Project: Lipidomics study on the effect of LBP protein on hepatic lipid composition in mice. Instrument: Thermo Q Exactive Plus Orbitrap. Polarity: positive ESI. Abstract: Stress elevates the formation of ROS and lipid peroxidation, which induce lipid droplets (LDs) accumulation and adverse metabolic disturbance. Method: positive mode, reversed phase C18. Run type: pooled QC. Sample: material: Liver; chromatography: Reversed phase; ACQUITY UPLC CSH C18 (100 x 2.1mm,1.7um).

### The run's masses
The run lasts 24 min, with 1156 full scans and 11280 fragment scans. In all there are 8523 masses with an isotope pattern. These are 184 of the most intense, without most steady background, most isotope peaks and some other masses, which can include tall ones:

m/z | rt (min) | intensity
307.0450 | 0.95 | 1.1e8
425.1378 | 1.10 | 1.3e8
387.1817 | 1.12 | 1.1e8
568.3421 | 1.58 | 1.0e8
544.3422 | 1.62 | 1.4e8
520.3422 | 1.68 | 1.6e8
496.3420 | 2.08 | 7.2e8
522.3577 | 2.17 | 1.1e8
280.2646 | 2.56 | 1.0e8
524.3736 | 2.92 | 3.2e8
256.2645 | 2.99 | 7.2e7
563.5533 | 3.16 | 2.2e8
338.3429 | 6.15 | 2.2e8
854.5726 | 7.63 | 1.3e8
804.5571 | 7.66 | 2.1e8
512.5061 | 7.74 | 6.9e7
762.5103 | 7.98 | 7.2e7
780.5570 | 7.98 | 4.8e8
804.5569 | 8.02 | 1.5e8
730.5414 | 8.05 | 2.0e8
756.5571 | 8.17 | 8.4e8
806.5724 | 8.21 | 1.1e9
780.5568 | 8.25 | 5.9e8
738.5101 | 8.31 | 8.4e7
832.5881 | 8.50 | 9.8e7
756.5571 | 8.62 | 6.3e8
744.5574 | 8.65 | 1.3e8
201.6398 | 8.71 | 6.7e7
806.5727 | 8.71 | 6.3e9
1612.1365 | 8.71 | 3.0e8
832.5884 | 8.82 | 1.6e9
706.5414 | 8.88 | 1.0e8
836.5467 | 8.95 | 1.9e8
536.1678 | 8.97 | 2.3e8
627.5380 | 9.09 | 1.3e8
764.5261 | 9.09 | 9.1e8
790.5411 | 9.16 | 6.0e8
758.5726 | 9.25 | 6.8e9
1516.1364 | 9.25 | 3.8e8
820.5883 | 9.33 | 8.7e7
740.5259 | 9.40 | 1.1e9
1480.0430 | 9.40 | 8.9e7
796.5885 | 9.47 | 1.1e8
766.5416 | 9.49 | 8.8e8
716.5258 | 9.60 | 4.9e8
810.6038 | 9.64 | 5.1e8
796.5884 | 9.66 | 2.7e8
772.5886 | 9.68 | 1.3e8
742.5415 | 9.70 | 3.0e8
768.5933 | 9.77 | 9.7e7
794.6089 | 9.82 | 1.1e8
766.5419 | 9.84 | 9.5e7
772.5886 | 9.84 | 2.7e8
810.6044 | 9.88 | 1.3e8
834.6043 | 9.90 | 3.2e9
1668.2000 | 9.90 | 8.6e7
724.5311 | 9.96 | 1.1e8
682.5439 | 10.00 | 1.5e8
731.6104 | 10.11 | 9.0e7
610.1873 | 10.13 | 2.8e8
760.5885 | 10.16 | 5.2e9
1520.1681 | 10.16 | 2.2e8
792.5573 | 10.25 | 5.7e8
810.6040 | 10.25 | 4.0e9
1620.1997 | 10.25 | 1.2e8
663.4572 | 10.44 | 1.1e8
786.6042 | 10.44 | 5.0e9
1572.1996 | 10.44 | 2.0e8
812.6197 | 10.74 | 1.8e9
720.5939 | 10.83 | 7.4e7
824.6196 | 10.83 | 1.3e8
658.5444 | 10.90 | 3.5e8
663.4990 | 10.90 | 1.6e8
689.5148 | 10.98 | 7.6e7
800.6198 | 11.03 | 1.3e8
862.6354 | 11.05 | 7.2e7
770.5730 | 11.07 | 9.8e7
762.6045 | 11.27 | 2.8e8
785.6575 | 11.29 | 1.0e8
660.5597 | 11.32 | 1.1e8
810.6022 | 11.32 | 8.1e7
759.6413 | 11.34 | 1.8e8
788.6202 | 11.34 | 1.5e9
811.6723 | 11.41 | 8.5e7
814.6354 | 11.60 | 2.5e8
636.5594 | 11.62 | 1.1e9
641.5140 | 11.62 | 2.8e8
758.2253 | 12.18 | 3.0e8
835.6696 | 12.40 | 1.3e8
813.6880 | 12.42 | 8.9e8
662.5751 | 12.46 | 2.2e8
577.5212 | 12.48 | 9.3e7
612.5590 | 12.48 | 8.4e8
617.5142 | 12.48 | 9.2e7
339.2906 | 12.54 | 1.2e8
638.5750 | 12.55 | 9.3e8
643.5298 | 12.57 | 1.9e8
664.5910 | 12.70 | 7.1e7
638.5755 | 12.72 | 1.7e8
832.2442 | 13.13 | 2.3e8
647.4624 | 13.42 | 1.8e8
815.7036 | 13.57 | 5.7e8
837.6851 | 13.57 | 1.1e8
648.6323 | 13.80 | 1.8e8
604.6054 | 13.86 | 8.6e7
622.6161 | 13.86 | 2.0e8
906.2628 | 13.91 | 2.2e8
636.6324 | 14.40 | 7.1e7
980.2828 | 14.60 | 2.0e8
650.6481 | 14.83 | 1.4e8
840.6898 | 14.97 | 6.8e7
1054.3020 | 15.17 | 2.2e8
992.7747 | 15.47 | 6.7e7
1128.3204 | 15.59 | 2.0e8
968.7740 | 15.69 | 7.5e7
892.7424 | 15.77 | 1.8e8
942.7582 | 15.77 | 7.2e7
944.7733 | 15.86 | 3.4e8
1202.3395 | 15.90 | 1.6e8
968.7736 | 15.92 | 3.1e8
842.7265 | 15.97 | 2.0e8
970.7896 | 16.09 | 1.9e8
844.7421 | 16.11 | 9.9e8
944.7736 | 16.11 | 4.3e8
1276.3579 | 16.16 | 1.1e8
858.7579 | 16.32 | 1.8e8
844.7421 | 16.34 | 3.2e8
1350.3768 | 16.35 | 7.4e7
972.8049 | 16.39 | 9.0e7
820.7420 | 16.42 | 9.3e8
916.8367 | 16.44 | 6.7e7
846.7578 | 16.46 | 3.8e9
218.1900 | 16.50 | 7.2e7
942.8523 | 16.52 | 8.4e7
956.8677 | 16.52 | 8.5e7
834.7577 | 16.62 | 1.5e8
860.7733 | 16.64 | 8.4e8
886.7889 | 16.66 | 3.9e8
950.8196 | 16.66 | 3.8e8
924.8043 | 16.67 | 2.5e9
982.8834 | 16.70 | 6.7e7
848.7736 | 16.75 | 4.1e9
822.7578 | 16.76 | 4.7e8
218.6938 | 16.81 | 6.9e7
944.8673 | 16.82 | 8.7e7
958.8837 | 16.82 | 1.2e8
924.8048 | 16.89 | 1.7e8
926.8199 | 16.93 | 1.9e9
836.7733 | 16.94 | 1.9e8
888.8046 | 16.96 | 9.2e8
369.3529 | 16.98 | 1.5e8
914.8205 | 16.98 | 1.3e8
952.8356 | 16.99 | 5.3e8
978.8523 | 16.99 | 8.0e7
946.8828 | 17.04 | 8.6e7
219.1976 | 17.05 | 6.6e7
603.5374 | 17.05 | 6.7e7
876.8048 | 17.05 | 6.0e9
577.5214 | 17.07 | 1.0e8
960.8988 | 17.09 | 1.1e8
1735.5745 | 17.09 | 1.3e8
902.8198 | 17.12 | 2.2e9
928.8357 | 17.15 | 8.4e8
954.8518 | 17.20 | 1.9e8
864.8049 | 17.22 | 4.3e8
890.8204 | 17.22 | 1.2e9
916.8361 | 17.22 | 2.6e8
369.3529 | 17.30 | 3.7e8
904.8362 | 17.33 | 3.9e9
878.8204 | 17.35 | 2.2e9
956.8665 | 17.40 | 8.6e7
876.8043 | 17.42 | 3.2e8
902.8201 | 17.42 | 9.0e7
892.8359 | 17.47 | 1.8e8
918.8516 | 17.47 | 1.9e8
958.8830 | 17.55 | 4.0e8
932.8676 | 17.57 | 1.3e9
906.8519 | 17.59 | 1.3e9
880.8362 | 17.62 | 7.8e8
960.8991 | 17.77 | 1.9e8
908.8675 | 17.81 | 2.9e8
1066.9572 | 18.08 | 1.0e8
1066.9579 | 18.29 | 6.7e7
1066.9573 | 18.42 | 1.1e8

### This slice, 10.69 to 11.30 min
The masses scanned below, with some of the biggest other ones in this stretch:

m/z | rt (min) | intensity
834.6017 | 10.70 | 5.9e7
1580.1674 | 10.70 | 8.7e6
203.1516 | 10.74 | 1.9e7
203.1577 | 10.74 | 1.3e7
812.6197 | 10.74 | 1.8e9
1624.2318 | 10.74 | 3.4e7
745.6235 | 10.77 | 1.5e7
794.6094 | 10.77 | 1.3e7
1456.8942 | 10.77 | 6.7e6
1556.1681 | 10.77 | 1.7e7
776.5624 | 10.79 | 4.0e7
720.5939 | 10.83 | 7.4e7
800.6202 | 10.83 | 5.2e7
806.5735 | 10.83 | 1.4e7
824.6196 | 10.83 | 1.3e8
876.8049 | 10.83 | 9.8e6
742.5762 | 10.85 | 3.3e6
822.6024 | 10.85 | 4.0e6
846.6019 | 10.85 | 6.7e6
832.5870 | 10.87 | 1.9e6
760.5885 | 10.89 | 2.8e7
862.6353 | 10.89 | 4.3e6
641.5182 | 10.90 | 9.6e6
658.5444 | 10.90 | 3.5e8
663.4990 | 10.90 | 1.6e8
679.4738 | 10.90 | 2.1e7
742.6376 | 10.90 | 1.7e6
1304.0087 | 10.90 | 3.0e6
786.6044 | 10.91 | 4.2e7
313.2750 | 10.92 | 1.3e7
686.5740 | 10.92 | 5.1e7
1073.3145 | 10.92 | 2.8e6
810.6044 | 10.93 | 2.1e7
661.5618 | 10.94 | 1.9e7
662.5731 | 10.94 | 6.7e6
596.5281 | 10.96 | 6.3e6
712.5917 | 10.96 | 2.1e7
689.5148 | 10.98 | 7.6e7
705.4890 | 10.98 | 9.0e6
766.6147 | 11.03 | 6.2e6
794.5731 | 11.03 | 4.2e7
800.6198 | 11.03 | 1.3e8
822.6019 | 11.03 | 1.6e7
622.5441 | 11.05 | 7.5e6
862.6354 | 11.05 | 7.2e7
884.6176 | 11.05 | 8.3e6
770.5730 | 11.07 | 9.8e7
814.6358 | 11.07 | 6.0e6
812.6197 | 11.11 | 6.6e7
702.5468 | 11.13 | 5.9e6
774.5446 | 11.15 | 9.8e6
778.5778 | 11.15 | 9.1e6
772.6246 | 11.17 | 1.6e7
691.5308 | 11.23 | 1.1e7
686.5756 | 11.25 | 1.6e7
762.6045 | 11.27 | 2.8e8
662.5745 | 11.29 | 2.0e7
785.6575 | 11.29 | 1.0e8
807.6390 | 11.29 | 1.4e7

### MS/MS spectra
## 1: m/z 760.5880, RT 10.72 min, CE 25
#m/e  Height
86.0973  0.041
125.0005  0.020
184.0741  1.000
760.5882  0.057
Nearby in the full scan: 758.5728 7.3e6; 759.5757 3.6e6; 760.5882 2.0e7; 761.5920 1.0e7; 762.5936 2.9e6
Ion C42H83NO8P+, likely [M+H]+ of C42H82NO8P; structure open.
Fragment ions:
86.0973 C5H12N+
184.0741 C5H15NO4P+
760.5882 C42H83NO8P+ precursor

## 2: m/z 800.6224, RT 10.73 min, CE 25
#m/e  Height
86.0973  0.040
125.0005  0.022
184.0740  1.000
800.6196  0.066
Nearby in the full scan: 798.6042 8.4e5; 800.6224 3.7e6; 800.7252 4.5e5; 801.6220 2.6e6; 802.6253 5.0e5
Ion C45H87NO8P+, likely [M+H]+ of C45H86NO8P; structure open. Class: Glycerophospholipids.
Fragment ions:
86.0973 C5H12N+
184.0740 C5H15NO4P+
800.6196 C45H87NO8P+ precursor

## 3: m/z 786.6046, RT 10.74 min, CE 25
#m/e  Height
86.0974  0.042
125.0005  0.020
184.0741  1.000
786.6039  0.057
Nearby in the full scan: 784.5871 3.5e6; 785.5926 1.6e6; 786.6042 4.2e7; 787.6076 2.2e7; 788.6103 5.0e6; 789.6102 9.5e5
Ion formula C44H85NO8P+; adduct and structure open. Class: Glycerophospholipids.
Fragment ions:
86.0974 C5H12N+
184.0741 C5H15NO4P+
786.6039 C44H85NO8P+ precursor

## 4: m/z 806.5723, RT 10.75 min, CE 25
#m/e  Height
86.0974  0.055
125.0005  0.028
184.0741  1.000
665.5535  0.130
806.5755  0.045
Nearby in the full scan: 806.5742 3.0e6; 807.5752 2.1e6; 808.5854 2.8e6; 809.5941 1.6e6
Ion formula C46H81NO8P+; adduct and structure open.
Fragment ions:
86.0974 C5H12N+
184.0741 C5H15NO4P+
806.5755 C46H81NO8P+ precursor

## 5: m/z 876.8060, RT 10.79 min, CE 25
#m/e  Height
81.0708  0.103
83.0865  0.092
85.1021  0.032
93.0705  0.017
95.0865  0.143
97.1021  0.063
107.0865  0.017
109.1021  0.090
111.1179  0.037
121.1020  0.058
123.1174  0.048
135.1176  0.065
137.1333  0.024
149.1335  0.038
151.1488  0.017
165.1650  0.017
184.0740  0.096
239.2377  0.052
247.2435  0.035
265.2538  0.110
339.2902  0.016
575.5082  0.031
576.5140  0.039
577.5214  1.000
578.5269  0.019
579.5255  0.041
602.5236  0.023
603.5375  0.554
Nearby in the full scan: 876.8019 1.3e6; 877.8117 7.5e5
Lipid: TG 52:2 (C55H102O6, [M+NH4]+).
Fragment ions:
81.0708 C6H9+
83.0865 C6H11+
95.0865 C7H11+
97.1021 C7H13+
109.1021 C8H13+
123.1174 C9H15+
135.1176 C10H15+
265.2538 C18H33O+
603.5375 C39H71O4+

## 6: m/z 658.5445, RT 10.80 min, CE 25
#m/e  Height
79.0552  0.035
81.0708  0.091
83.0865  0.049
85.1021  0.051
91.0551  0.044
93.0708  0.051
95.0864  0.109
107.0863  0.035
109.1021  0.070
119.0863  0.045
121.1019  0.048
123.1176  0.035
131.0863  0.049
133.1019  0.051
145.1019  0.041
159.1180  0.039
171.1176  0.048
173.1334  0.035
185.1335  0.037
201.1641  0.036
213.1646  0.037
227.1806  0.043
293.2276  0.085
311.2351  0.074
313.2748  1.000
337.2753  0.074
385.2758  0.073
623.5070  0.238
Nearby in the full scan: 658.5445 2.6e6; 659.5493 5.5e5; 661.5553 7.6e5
Lipid: DG 16:0_22:6 (C41H68O5, [M+NH4]+).
Fragment ions:
81.0708 C6H9+
83.0865 C6H11+
85.1021 C6H13+
91.0551 C7H7+
93.0708 C7H9+
95.0864 C7H11+
109.1021 C8H13+
119.0863 C9H11+
131.0863 C10H11+
133.1019 C10H13+
145.1019 C11H13+
171.1176 C13H15+
227.1806 C17H23+
293.2276 C22H29+
337.2753 C21H37O3+
385.2758 C25H37O3+
623.5070 C41H67O4+

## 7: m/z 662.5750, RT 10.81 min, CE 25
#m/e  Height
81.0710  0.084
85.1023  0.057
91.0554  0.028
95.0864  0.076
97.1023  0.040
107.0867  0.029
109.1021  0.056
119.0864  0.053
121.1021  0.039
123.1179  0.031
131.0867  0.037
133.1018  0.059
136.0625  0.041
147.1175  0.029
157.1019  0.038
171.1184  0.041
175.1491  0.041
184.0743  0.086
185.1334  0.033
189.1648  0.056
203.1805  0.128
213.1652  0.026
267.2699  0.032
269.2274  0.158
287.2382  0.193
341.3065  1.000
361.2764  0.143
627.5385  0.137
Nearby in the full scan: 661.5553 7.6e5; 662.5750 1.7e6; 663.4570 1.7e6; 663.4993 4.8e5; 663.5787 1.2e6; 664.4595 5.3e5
[M+NH4]+ of DG 18:0_20:4, C41H72O5 (rule-based lipid annotation).
Fragment ions:
81.0710 C6H9+
85.1023 C6H13+
95.0864 C7H11+
109.1021 C8H13+
119.0864 C9H11+
133.1018 C10H13+
136.0625 C4H10NO4+
171.1184 C13H15+
175.1491 C13H19+
189.1648 C14H21+
203.1805 C15H23+
287.2382 C20H31O+
341.3065 C21H41O3+
361.2764 C23H37O3+
627.5385 C41H71O4+

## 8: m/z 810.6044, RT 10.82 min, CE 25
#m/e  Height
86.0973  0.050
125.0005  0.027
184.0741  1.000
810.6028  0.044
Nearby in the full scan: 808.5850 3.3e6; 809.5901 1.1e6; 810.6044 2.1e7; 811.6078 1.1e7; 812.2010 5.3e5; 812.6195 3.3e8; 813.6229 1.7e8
Ion C46H85NO8P+, likely [M+H]+ of C46H84NO8P; structure open. Class: Glycerophospholipids.
Fragment ions:
86.0973 C5H12N+
184.0741 C5H15NO4P+
810.6028 C46H85NO8P+ precursor

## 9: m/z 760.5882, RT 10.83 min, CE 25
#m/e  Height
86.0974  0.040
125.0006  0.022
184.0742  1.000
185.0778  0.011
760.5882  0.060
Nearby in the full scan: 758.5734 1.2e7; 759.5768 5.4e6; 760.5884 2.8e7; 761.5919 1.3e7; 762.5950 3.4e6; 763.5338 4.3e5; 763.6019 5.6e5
Ion C42H83NO8P+, likely [M+H]+ of C42H82NO8P; structure open. Class: Glycerophospholipids.
Fragment ions:
184.0742 C5H15NO4P+
760.5882 C42H83NO8P+ precursor

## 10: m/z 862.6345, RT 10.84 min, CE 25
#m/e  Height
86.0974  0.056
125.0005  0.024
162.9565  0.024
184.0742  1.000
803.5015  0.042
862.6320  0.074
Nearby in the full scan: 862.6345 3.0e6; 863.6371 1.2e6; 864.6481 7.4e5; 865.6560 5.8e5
Fragments are those of a phosphatidylcholine. Mass fits PC 42:6, C50H88NO8P, as [M+H]+.
Fragment ions:
86.0974 C5H12N+
184.0742 C5H15NO4P+
862.6320 C50H89NO8P+ precursor

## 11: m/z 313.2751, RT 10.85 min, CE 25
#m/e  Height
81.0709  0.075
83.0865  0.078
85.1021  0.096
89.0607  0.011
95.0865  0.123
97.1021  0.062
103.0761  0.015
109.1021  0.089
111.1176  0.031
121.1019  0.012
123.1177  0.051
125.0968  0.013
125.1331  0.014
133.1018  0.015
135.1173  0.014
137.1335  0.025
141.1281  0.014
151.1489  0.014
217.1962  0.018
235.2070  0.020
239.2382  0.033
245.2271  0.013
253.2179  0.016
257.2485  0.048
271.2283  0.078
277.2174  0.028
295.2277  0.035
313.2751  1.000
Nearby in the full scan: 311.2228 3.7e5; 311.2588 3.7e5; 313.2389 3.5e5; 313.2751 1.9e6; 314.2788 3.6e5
Ion formula C19H37O3+; adduct and structure open. Possibly formed in the source.
Fragment ions:
81.0709 C6H9+
83.0865 C6H11+
85.1021 C6H13+
95.0865 C7H11+
97.1021 C7H13+
103.0761 C5H11O2+
109.1021 C8H13+
111.1176 C8H15+
123.1177 C9H15+
125.0968 C8H13O+
125.1331 C9H17+
133.1018 C10H13+
135.1173 C10H15+
137.1335 C10H17+
141.1281 C9H17O+
151.1489 C11H19+
217.1962 C16H25+
235.2070 C16H27O+
239.2382 C16H31O+
253.2179 C16H29O2+
271.2283 C16H31O3+
313.2751 C19H37O3+ precursor

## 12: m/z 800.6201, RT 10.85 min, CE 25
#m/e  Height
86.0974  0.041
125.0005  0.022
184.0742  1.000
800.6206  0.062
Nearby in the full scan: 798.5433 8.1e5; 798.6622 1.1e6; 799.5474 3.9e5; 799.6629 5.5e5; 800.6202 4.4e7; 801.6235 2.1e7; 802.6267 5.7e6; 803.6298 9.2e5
Ion C45H87NO8P+, likely [M+H]+ of C45H86NO8P; structure open.
Fragment ions:
86.0974 C5H12N+
184.0742 C5H15NO4P+
800.6206 C45H87NO8P+ precursor

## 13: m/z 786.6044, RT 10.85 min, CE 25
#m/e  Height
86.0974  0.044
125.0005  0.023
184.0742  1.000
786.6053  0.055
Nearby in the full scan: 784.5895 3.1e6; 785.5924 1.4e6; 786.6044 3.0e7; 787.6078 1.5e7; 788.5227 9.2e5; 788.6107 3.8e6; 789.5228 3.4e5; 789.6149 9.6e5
Ion formula C44H85NO8P+; adduct and structure open. Class: Glycerophospholipids.
Fragment ions:
86.0974 C5H12N+
184.0742 C5H15NO4P+
786.6053 C44H85NO8P+ precursor

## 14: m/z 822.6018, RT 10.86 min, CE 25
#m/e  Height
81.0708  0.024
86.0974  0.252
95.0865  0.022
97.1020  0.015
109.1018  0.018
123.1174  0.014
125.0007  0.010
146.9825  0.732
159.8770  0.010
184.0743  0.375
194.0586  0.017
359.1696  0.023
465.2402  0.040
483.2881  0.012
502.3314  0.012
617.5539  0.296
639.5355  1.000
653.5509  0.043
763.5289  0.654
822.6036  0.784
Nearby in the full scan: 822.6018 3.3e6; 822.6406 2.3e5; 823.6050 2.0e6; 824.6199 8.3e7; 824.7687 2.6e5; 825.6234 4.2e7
Ion formula probably C45H86NNaO8P+.
Fragment ions:
86.0974 C5H12N+
146.9825 C2H5NaO4P+
465.2402 C23H39NaO6P+
763.5289 C42H77NaO8P+
822.6036 C45H86NNaO8P+ precursor

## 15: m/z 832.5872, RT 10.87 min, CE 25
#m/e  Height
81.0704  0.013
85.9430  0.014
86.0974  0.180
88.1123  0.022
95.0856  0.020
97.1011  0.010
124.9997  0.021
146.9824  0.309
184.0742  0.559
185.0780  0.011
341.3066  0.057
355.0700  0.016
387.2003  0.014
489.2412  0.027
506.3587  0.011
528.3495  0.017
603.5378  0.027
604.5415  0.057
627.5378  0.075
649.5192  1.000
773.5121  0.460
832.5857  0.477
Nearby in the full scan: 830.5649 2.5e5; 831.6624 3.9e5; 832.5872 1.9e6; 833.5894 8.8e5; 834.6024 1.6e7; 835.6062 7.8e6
Ion formula C46H84NNaO8P+; adduct and structure open.

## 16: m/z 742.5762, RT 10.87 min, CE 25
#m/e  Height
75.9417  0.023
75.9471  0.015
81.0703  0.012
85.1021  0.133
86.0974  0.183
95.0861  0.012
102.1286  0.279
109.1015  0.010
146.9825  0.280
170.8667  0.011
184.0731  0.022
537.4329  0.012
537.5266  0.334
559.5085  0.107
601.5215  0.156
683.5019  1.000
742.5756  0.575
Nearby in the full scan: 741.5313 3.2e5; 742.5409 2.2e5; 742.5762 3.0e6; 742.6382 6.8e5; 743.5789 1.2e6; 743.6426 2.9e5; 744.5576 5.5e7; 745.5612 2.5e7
Probably PC O-32:0, C40H82NO7P, as [M+Na]+. Another ion of the same compound would help confirm this.
Fragment ions:
85.1021 C6H13+
86.0974 C5H12N+
102.1286 C6H16N+
146.9825 C2H5NaO4P+
537.5266 C35H69O3+
559.5085 C35H68NaO3+
683.5019 C37H73NaO7P+
742.5756 C40H82NNaO7P+ precursor

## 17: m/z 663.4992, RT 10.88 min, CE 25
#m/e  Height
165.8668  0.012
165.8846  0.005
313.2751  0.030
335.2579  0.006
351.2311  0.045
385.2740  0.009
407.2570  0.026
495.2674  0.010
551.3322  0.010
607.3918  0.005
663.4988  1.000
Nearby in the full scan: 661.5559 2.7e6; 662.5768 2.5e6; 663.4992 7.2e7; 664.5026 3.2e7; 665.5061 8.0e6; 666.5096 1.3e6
Appears at about the same time as scan 6, and together they fit one molecule, C41H68O5, as [M+NH4]+ there and [M+Na]+ here. So this ion is probably C41H68NaO5+.
Fragment ions:
313.2751 C19H37O3+
335.2579 C19H36NaO3+
351.2311 C22H32NaO2+
385.2740 C23H38NaO3+
663.4988 C41H68NaO5+ precursor

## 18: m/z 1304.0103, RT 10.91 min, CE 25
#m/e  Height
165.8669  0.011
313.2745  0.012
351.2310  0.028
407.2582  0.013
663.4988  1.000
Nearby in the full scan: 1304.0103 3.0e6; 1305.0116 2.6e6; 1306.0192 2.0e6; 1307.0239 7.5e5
Elutes with scan 6, and together they fit one molecule, C41H68O5, as [M+NH4]+ there and [2M+Na]+ here. That would make the ion C82H136NaO10+.

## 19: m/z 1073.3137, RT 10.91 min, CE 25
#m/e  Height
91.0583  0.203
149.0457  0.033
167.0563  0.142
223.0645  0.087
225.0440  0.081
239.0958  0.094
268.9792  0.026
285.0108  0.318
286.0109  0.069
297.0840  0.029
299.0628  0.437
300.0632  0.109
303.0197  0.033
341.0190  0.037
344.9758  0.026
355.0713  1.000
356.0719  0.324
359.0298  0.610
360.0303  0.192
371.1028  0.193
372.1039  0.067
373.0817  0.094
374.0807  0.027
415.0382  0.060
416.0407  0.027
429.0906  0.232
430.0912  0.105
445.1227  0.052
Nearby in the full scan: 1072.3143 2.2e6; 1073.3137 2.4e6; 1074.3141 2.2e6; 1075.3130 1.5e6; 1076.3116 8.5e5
Likely siloxane background ion.

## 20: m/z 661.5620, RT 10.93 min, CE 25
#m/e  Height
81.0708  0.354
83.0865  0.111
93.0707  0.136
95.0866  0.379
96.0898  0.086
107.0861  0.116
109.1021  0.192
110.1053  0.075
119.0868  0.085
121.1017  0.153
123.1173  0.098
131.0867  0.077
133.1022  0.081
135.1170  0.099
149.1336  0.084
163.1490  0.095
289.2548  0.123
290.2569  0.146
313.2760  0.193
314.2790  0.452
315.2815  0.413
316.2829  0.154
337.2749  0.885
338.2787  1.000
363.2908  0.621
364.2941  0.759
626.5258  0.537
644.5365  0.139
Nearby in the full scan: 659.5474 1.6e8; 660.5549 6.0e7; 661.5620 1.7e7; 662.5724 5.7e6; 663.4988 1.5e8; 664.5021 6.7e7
Ion formula C41H74NO5+; adduct and structure open. The selected precursor is its M+1 isotope peak.

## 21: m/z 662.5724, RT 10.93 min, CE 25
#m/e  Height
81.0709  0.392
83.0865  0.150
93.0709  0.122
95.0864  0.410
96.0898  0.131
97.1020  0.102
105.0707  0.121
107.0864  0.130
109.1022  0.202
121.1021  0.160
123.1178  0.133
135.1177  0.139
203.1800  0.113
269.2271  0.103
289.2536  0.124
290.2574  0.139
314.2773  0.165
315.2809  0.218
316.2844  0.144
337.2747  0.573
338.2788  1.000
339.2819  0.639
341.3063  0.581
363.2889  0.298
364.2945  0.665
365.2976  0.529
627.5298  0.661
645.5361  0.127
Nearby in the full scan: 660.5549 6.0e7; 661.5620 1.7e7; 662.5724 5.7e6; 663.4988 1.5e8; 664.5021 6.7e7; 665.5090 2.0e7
Ion formula C41H76NO5+; adduct and structure open. This scan alone may not settle the call.

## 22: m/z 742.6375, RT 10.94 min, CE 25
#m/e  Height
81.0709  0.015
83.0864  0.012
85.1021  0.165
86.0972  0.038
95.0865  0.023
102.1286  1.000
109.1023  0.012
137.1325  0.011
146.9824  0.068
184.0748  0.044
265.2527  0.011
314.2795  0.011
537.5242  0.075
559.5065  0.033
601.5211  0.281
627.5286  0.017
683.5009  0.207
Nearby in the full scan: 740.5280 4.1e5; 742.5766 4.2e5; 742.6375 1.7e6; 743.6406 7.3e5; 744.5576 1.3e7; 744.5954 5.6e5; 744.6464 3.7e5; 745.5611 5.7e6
Fragments with one fitting formula: 102.1286 C6H16N+, 85.1021 C6H13+. Formula: undetermined. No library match.

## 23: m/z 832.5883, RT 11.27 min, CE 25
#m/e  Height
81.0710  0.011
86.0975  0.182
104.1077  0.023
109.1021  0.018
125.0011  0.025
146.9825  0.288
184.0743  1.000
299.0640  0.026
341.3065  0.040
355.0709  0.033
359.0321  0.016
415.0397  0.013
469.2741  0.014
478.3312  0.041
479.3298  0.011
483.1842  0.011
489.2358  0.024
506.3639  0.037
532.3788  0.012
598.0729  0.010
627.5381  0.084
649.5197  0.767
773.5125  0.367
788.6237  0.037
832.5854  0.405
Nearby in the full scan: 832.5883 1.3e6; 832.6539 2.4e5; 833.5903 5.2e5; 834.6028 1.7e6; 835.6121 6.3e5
Ion formula C46H84NNaO8P+; adduct and structure open.
Fragment ions:
86.0975 C5H12N+
146.9825 C2H5NaO4P+
773.5125 C43H75NaO8P+
832.5854 C46H84NNaO8P+ precursor

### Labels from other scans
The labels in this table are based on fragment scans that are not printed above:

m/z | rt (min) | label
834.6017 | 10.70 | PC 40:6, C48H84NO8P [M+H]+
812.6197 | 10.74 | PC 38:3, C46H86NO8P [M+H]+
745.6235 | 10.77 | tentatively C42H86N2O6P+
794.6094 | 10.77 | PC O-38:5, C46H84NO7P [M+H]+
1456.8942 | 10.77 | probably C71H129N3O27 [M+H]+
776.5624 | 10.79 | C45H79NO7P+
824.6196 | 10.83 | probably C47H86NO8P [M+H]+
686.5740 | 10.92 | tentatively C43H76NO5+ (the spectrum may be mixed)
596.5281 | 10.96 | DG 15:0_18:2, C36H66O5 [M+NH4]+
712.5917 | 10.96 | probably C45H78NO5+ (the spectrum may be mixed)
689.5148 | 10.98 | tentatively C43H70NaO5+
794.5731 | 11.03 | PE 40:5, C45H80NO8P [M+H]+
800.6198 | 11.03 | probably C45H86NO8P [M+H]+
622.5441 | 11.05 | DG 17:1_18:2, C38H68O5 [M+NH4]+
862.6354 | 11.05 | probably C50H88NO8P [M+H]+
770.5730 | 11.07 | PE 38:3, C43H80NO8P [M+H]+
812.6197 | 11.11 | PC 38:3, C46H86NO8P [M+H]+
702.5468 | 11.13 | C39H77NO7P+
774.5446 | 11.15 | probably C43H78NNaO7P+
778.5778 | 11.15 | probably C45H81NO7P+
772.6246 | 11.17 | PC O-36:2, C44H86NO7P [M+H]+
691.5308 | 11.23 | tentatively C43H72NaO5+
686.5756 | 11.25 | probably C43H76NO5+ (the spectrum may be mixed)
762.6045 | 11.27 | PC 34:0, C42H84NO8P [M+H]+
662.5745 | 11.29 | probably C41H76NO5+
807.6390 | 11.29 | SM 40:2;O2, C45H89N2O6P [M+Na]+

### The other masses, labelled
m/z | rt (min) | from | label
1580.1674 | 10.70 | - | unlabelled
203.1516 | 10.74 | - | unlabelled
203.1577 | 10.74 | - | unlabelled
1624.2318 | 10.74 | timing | probably [2M+H]+ of the molecule that gives 812.6197 (PC 38:3)
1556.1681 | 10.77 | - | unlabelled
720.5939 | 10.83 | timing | probably [M+H]+ of the molecule that gives 742.5762 (likely PC O-32:0)
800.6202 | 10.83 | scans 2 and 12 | probably C45H86NO8P [M+H]+
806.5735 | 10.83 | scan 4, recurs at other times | C46H81NO8P+ (perhaps background, or a peak's tail)
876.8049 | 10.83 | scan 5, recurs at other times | TG 52:2, C55H102O6 [M+NH4]+ (perhaps background, or a peak's tail)
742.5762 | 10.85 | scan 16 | likely PC O-32:0, C40H82NO7P [M+Na]+
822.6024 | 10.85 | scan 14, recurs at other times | tentatively C45H86NNaO8P+ (perhaps background, or a peak's tail)
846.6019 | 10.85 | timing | probably [M+Na]+ of the molecule that gives 824.6196 (C47H86NO8P)
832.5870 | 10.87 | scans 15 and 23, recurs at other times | probably C46H84NNaO8P+ (perhaps background, or a peak's tail)
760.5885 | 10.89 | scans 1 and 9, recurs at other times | probably C42H82NO8P [M+H]+ (perhaps background, or a peak's tail)
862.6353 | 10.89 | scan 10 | PC 42:6, C50H88NO8P [M+H]+
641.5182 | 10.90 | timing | probably [M+H]+ of the molecule that gives 658.5444 (DG 16:0_22:6)
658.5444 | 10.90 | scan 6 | DG 16:0_22:6, C41H68O5 [M+NH4]+
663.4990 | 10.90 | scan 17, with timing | probably [M+Na]+ of the molecule that gives 658.5444 (DG 16:0_22:6)
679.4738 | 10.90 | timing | probably [M+K]+ of the molecule that gives 658.5444 (DG 16:0_22:6)
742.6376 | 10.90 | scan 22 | unlabelled
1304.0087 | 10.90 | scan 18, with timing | probably [2M+Na]+ of the molecule that gives 658.5444 (DG 16:0_22:6)
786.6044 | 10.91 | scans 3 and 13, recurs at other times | C44H85NO8P+ (perhaps background, or a peak's tail)
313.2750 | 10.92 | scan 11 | C19H37O3+
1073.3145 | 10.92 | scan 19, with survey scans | probably an isotope peak of 1072.3135
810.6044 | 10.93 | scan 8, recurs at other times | probably C46H84NO8P [M+H]+ (perhaps background, or a peak's tail)
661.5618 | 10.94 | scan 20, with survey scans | probably an isotope peak of 658.5444
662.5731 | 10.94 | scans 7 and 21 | DG 18:0_20:4, C41H72O5 [M+NH4]+
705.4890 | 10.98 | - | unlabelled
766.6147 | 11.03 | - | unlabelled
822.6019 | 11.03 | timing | probably [M+Na]+ of the molecule that gives 800.6198 (C45H86NO8P)
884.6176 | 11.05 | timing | probably [M+Na]+ of the molecule that gives 862.6354 (C50H88NO8P)
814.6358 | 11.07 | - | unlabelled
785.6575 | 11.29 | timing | probably [M+H]+ of the molecule that gives 807.6390 (SM 40:2;O2)

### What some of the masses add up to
- At 10.74 min, 2 masses probably come from one molecule, PC 38:3 (C46H86NO8P): 812.6197 [M+H]+ and 1624.2318 [2M+H]+.
- At 10.83 min, 2 masses probably come from one molecule, C47H86NO8P: 824.6196 [M+H]+ and 846.6019 [M+Na]+.
- At 10.85 min, 2 masses probably come from one molecule, likely PC O-32:0 (C40H82NO7P): 742.5762 [M+Na]+ and 720.5939 [M+H]+.
- At 10.90 min, 5 masses probably come from one molecule, DG 16:0_22:6 (C41H68O5): 658.5444 [M+NH4]+, 641.5182 [M+H]+, 663.4990 [M+Na]+, 679.4738 [M+K]+ and 1304.0087 [2M+Na]+.
- At 11.03 min, 2 masses probably come from one molecule, C45H86NO8P: 800.6198 [M+H]+ and 822.6019 [M+Na]+.
- At 11.05 min, 2 masses probably come from one molecule, C50H88NO8P: 862.6354 [M+H]+ and 884.6176 [M+Na]+.
- At 11.29 min, 2 masses probably come from one molecule, SM 40:2;O2 (C45H89N2O6P): 807.6390 [M+Na]+ and 785.6575 [M+H]+.